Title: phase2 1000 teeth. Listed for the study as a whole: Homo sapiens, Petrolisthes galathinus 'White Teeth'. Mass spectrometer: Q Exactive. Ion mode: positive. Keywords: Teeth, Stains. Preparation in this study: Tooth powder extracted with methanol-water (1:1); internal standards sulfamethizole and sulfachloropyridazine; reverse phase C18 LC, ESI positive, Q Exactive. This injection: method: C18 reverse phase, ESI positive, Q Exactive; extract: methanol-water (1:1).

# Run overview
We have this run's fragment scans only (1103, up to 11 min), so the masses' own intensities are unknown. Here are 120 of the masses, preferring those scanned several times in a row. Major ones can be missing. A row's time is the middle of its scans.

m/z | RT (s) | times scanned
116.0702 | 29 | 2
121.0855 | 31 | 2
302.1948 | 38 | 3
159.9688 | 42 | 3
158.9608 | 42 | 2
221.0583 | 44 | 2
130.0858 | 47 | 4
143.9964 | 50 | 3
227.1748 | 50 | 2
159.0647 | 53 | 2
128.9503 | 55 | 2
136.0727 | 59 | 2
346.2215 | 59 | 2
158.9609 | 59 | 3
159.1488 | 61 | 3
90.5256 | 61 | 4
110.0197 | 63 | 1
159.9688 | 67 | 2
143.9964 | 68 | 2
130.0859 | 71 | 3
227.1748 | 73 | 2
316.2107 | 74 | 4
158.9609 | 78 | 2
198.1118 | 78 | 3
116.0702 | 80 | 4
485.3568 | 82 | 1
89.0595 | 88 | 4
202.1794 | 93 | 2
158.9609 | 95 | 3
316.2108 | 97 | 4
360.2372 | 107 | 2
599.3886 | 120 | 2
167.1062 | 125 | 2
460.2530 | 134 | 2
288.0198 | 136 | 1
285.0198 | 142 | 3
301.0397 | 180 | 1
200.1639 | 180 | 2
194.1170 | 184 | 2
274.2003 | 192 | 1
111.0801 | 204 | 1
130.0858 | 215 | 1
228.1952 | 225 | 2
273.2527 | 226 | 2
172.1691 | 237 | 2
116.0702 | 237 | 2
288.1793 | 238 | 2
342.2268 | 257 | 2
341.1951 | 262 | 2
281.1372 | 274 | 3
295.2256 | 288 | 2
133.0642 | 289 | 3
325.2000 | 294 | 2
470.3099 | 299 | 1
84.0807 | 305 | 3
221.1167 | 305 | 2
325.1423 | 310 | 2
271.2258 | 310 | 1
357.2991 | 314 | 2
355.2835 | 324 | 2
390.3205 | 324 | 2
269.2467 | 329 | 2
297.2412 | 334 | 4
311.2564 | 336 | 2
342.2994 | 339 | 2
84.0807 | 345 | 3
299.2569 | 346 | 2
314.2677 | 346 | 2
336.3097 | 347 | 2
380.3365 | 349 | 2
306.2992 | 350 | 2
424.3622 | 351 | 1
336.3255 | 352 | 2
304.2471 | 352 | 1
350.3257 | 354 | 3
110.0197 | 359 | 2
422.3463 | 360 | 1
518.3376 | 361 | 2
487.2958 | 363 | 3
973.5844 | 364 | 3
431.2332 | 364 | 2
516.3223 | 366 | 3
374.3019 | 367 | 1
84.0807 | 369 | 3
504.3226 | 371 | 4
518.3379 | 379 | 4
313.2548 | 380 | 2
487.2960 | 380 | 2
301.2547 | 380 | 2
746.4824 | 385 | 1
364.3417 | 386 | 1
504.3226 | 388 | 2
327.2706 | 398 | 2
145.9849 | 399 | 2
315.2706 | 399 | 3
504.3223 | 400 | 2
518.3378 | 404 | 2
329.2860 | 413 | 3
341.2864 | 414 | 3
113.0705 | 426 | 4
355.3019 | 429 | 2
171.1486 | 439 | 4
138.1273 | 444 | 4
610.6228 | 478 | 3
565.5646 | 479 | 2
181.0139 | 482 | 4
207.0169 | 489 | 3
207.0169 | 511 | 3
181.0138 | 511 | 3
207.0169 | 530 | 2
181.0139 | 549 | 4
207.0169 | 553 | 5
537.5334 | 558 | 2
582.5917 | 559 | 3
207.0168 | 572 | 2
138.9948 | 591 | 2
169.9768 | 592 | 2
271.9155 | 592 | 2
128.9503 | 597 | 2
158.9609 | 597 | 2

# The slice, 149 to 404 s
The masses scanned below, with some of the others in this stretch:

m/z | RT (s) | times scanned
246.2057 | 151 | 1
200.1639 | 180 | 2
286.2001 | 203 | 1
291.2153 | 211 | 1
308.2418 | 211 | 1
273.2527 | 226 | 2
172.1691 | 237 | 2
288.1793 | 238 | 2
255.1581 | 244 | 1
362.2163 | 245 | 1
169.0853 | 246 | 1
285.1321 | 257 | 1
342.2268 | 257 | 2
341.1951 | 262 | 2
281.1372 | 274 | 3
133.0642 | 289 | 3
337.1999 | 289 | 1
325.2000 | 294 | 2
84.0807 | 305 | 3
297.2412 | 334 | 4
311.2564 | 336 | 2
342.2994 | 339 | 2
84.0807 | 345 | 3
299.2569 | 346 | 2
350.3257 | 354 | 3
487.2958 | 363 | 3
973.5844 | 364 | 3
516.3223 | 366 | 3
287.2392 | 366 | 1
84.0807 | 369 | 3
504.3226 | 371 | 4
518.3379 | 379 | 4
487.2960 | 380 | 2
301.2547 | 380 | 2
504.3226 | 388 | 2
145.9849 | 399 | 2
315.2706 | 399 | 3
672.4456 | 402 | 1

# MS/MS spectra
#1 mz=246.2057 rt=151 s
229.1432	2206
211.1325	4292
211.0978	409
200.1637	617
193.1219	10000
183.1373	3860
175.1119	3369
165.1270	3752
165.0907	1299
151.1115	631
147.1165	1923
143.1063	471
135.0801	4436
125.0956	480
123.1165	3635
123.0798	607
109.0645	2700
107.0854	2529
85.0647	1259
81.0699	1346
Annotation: Ion formula probably C13H28NO3+. Confidence 0.85.
Peak formulas, by exact mass: 200.1637 = C11H22NO2+ (loss of C2H6O); 183.1373 = C11H19O2+; 165.1270 = C11H17O+; 151.1115 = C10H15O+; 147.1165 = C11H15+; 143.1063 = C8H15O2+; 135.0801 = C9H11O+; 125.0956 = C8H13O+; 123.1165 = C9H15+; 123.0798 = C8H11O+; 109.0645 = C7H9O+; 107.0854 = C8H11+; 85.0647 = C5H9O+; 81.0699 = C6H9+

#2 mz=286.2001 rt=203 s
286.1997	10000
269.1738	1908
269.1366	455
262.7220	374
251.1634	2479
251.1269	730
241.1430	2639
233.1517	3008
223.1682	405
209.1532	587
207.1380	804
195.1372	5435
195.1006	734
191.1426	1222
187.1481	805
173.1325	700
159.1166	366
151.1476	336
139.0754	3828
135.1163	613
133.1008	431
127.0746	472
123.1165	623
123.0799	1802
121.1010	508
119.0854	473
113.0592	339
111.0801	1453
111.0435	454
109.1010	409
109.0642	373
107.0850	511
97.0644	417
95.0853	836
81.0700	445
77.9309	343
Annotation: C15H28NO4+; most likely C15H24O4 as [M+NH4]+. No structure assigned. Confidence 0.98.
Peak formulas, by exact mass: 286.1997 = C15H28NO4+ precursor; 269.1738 = C15H25O4+ (loss of NH3); 251.1634 = C15H23O3+ (loss of H2O + NH3); 241.1430 = C13H21O4+ (loss of C2H7N); 223.1682 = C14H23O2+ (loss of CH5NO2); 209.1532 = C13H21O2+ (loss of C2H7NO2); 207.1380 = C13H19O2+; 195.1372 = C12H19O2+ (loss of C3H9NO2); 191.1426 = C13H19O+; 187.1481 = C14H19+; 173.1325 = C13H17+; 159.1166 = C12H15+; 151.1476 = C11H19+; 139.0754 = C8H11O2+; 135.1163 = C10H15+; 133.1008 = C10H13+; 127.0746 = C7H11O2+; 123.1165 = C9H15+; 123.0799 = C8H11O+; 121.1010 = C9H13+; 119.0854 = C9H11+; 113.0592 = C6H9O2+; 111.0801 = C7H11O+; 111.0435 = C6H7O2+; 109.1010 = C8H13+; 109.0642 = C7H9O+; 107.0850 = C8H11+; 97.0644 = C6H9O+; 95.0853 = C7H11+; 81.0700 = C6H9+

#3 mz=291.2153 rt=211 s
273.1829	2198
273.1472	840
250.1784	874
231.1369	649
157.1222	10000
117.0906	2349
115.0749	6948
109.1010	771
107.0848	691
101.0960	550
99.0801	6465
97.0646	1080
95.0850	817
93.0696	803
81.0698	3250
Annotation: C15H31O5+; most likely C15H30O5 as [M+H]+. No structure assigned. Confidence 0.82.
Peak formulas, by exact mass: 157.1222 = C9H17O2+; 117.0906 = C6H13O2+; 115.0749 = C6H11O2+; 109.1010 = C8H13+; 107.0848 = C8H11+; 101.0960 = C6H13O+; 99.0801 = C6H11O+; 97.0646 = C6H9O+; 95.0850 = C7H11+; 93.0696 = C7H9+; 81.0698 = C6H9+

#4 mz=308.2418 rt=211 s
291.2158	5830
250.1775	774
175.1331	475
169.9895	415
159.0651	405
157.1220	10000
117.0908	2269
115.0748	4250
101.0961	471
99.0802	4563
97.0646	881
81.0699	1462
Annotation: Appears at about the same time as scan 3, and together they fit one molecule, C15H30O5, as [M+H]+ there and [M+NH4]+ here. So this ion is probably C15H34NO5+.
Peak formulas, by exact mass: 291.2158 = C15H31O5+ (loss of NH3); 175.1331 = C9H19O3+; 159.0651 = C7H11O4+; 157.1220 = C9H17O2+; 117.0908 = C6H13O2+; 115.0748 = C6H11O2+; 101.0961 = C6H13O+; 99.0802 = C6H11O+; 97.0646 = C6H9O+; 81.0699 = C6H9+

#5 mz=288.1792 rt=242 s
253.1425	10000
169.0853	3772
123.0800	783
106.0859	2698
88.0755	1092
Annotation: Ion formula C14H26NO5+; adduct and structure open. Confidence 0.92.
Peak formulas, by exact mass: 253.1425 = C14H21O4+ (loss of H2O + NH3); 169.0853 = C9H13O3+; 123.0800 = C8H11O+

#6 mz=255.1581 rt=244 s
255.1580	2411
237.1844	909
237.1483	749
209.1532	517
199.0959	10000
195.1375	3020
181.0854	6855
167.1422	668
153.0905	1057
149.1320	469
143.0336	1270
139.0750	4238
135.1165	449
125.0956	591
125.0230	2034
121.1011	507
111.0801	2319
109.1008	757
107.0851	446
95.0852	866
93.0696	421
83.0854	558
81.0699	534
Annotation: Ion formula C14H23O4+; adduct and structure open. Confidence 0.99.
Peak formulas, by exact mass: 255.1580 = C14H23O4+ precursor; 237.1483 = C14H21O3+ (loss of H2O); 209.1532 = C13H21O2+ (loss of CH2O2); 199.0959 = C10H15O4+ (loss of C4H8); 195.1375 = C12H19O2+ (loss of C2H4O2); 181.0854 = C10H13O3+ (loss of C4H10O); 167.1422 = C11H19O+ (loss of C3H4O3); 153.0905 = C9H13O2+; 149.1320 = C11H17+; 143.0336 = C6H7O4+; 139.0750 = C8H11O2+; 135.1165 = C10H15+; 125.0956 = C8H13O+; 125.0230 = C6H5O3+; 121.1011 = C9H13+; 111.0801 = C7H11O+; 109.1008 = C8H13+; 107.0851 = C8H11+; 95.0852 = C7H11+; 93.0696 = C7H9+; 83.0854 = C6H11+; 81.0699 = C6H9+

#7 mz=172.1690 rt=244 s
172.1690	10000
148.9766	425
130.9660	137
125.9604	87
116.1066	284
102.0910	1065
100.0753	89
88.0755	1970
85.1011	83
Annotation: C10H22NO+; most likely C10H21NO as [M+H]+. No structure assigned. Confidence 0.99.
Peak formulas, by exact mass: 172.1690 = C10H22NO+ precursor; 116.1066 = C6H14NO+ (loss of C4H8); 102.0910 = C5H12NO+ (loss of C5H10); 100.0753 = C5H10NO+ (loss of C5H12); 88.0755 = C4H10NO+ (loss of C6H12); 85.1011 = C6H13+ (loss of C4H9NO)
Candidates for C10H21NO [M+H]+, with the chance of each: Decanamide, CCCCCCCCCC(N)=O, p=0.12; N,N-Dimethyloctanamide, CCCCCCCC(=O)N(C)C, p=0.07; other, p=0.81

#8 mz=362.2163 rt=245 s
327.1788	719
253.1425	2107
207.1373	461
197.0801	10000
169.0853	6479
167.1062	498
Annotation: C17H32NO7+; most likely C17H28O7 as [M+NH4]+. No structure assigned. Confidence 0.83.
Peak formulas, by exact mass: 327.1788 = C17H27O6+ (loss of H2O + NH3); 253.1425 = C14H21O4+; 197.0801 = C10H13O4+; 169.0853 = C9H13O3+; 167.1062 = C10H15O2+

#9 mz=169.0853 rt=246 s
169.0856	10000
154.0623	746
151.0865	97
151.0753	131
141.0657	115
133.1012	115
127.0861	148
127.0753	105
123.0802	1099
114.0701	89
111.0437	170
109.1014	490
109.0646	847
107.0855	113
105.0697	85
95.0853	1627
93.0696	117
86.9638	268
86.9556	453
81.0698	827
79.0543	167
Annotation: Ion formula C9H13O3+; adduct and structure open. Confidence 0.99.
Peak formulas, by exact mass: 169.0856 = C9H13O3+ precursor; 154.0623 = C8H10O3+•; 151.0753 = C9H11O2+ (loss of H2O); 127.0753 = C7H11O2+ (loss of C2H2O); 123.0802 = C8H11O+ (loss of CH2O2); 111.0437 = C6H7O2+ (loss of C3H6O); 109.0646 = C7H9O+ (loss of C2H4O2); 107.0855 = C8H11+ (loss of CH2O3); 105.0697 = C8H9+ (loss of CH2O2 + H2O); 95.0853 = C7H11+ (loss of C2H2O3); 93.0696 = C7H9+ (loss of C2H4O3); 81.0698 = C6H9+ (loss of C3H4O3); 79.0543 = C6H7+ (loss of C3H6O3)

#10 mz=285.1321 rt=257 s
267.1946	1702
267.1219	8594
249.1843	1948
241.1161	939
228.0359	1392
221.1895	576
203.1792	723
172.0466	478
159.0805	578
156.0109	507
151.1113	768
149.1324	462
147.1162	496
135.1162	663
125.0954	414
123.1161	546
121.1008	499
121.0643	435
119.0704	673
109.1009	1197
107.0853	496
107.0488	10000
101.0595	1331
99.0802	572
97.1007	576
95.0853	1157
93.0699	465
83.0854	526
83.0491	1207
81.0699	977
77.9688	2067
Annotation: Ion formula probably C14H21O6+. Confidence 0.81.
Peak formulas, by exact mass: 267.1219 = C14H19O5+ (loss of H2O); 159.0805 = C11H11O+; 151.1113 = C10H15O+; 149.1324 = C11H17+; 147.1162 = C11H15+; 135.1162 = C10H15+; 125.0954 = C8H13O+; 123.1161 = C9H15+; 121.1008 = C9H13+; 121.0643 = C8H9O+; 119.0704 = C5H11O3+; 109.1009 = C8H13+; 107.0853 = C8H11+; 107.0488 = C7H7O+; 101.0595 = C5H9O2+; 99.0802 = C6H11O+; 97.1007 = C7H13+; 95.0853 = C7H11+; 93.0699 = C7H9+; 83.0854 = C6H11+; 83.0491 = C5H7O+; 81.0699 = C6H9+

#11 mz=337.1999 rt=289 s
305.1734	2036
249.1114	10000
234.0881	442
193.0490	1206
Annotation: Ion formula probably C19H29O5+. Confidence 0.81.
Peak formulas, by exact mass: 305.1734 = C18H25O4+ (loss of CH4O); 249.1114 = C14H17O4+ (loss of C5H12O); 193.0490 = C10H9O4+

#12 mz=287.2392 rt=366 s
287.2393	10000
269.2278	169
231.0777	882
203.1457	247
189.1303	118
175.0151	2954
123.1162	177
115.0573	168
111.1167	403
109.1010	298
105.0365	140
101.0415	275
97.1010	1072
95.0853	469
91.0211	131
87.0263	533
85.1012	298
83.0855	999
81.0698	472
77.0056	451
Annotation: C17H35OS+; most likely C17H34OS as [M+H]+. No structure assigned. This scan alone may not settle the call. Confidence 0.85.
Peak formulas, by exact mass: 287.2393 = C17H35OS+ precursor; 203.1457 = C11H23OS+ (loss of C6H12); 189.1303 = C10H21OS+ (loss of C7H14); 123.1162 = C9H15+; 115.0573 = C6H11S+; 111.1167 = C8H15+; 109.1010 = C8H13+; 105.0365 = C4H9OS+; 101.0415 = C5H9S+; 97.1010 = C7H13+; 95.0853 = C7H11+; 91.0211 = C3H7OS+; 87.0263 = C4H7S+; 85.1012 = C6H13+; 83.0855 = C6H11+; 81.0698 = C6H9+; 77.0056 = C2H5OS+

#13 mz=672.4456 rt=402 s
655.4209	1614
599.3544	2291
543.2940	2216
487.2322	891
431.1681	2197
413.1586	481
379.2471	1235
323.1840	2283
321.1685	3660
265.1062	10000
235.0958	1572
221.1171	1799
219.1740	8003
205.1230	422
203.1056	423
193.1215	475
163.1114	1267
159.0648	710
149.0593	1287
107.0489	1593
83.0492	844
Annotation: C39H62NO8+; most likely C39H58O8 as [M+NH4]+. No structure assigned. Confidence 0.89. Class: Benzene and substituted derivatives.
Peak formulas, by exact mass: 655.4209 = C39H59O8+ (loss of NH3); 599.3544 = C35H51O8+ (loss of C4H11N); 543.2940 = C31H43O8+; 487.2322 = C27H35O8+; 431.1681 = C23H27O8+; 379.2471 = C22H35O5+; 323.1840 = C18H27O5+; 321.1685 = C18H25O5+; 265.1062 = C14H17O5+; 235.0958 = C13H15O4+; 221.1171 = C13H17O3+; 219.1740 = C15H23O+; 203.1056 = C13H15O2+; 193.1215 = C12H17O2+; 163.1114 = C11H15O+; 159.0648 = C7H11O4+; 149.0593 = C9H9O2+; 107.0489 = C7H7O+; 83.0492 = C5H7O+

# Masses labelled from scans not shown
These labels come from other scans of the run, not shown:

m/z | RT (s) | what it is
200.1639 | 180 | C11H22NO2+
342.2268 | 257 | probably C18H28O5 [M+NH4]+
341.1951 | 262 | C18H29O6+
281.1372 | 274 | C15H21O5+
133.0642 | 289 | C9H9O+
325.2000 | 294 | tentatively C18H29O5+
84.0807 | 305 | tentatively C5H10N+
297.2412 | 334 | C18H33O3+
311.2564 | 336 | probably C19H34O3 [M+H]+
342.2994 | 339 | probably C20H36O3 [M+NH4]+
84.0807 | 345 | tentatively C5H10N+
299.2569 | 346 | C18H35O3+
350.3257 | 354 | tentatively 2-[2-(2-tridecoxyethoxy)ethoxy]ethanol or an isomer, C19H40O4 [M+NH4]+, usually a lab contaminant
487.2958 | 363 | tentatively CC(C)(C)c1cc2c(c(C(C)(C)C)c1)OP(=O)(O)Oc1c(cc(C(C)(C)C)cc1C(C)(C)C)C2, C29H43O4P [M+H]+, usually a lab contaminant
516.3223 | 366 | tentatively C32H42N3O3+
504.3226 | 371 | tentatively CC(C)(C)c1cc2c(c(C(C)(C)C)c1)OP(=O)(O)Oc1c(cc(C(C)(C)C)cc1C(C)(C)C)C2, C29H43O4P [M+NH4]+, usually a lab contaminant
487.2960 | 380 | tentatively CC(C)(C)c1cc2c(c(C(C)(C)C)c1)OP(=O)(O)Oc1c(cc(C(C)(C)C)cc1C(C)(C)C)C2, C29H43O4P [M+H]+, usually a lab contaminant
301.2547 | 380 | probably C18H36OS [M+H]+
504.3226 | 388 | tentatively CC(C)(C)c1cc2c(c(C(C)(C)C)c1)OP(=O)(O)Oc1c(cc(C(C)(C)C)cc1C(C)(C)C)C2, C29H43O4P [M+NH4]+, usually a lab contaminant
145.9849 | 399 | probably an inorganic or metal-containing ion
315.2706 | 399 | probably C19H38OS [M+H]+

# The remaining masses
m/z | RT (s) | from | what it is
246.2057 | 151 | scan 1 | tentatively C13H28NO3+
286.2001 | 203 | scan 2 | probably C15H24O4 [M+NH4]+
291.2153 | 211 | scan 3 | probably C15H30O5 [M+H]+
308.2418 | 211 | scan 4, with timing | probably [M+NH4]+ of the molecule that gives 291.2153 (C15H30O5)
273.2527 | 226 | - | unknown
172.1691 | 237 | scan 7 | probably C10H21NO [M+H]+
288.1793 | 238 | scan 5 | C14H26NO5+
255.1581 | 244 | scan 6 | C14H23O4+
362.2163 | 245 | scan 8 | probably C17H28O7 [M+NH4]+
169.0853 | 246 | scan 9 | C9H13O3+
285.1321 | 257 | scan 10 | tentatively C14H21O6+
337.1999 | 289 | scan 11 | tentatively C19H29O5+
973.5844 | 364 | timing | probably [2M+H]+ of the molecule that gives 487.2958 (C29H43O4P), usually a lab contaminant
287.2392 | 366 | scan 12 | probably C17H34OS [M+H]+
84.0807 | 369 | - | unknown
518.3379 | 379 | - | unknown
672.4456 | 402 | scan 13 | probably C39H58O8 [M+NH4]+

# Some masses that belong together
- At 211 s, 2 masses probably come from one molecule, C15H30O5: 291.2153 [M+H]+ and 308.2418 [M+NH4]+.
- At 363 s, 2 masses probably come from one molecule, tentatively CC(C)(C)c1cc2c(c(C(C)(C)C)c1)OP(=O)(O)Oc1c(cc(C(C)(C)C)cc1C(C)(C)C)C2 (C29H43O4P), usually a lab contaminant: 487.2958 [M+H]+ and 973.5844 [2M+H]+.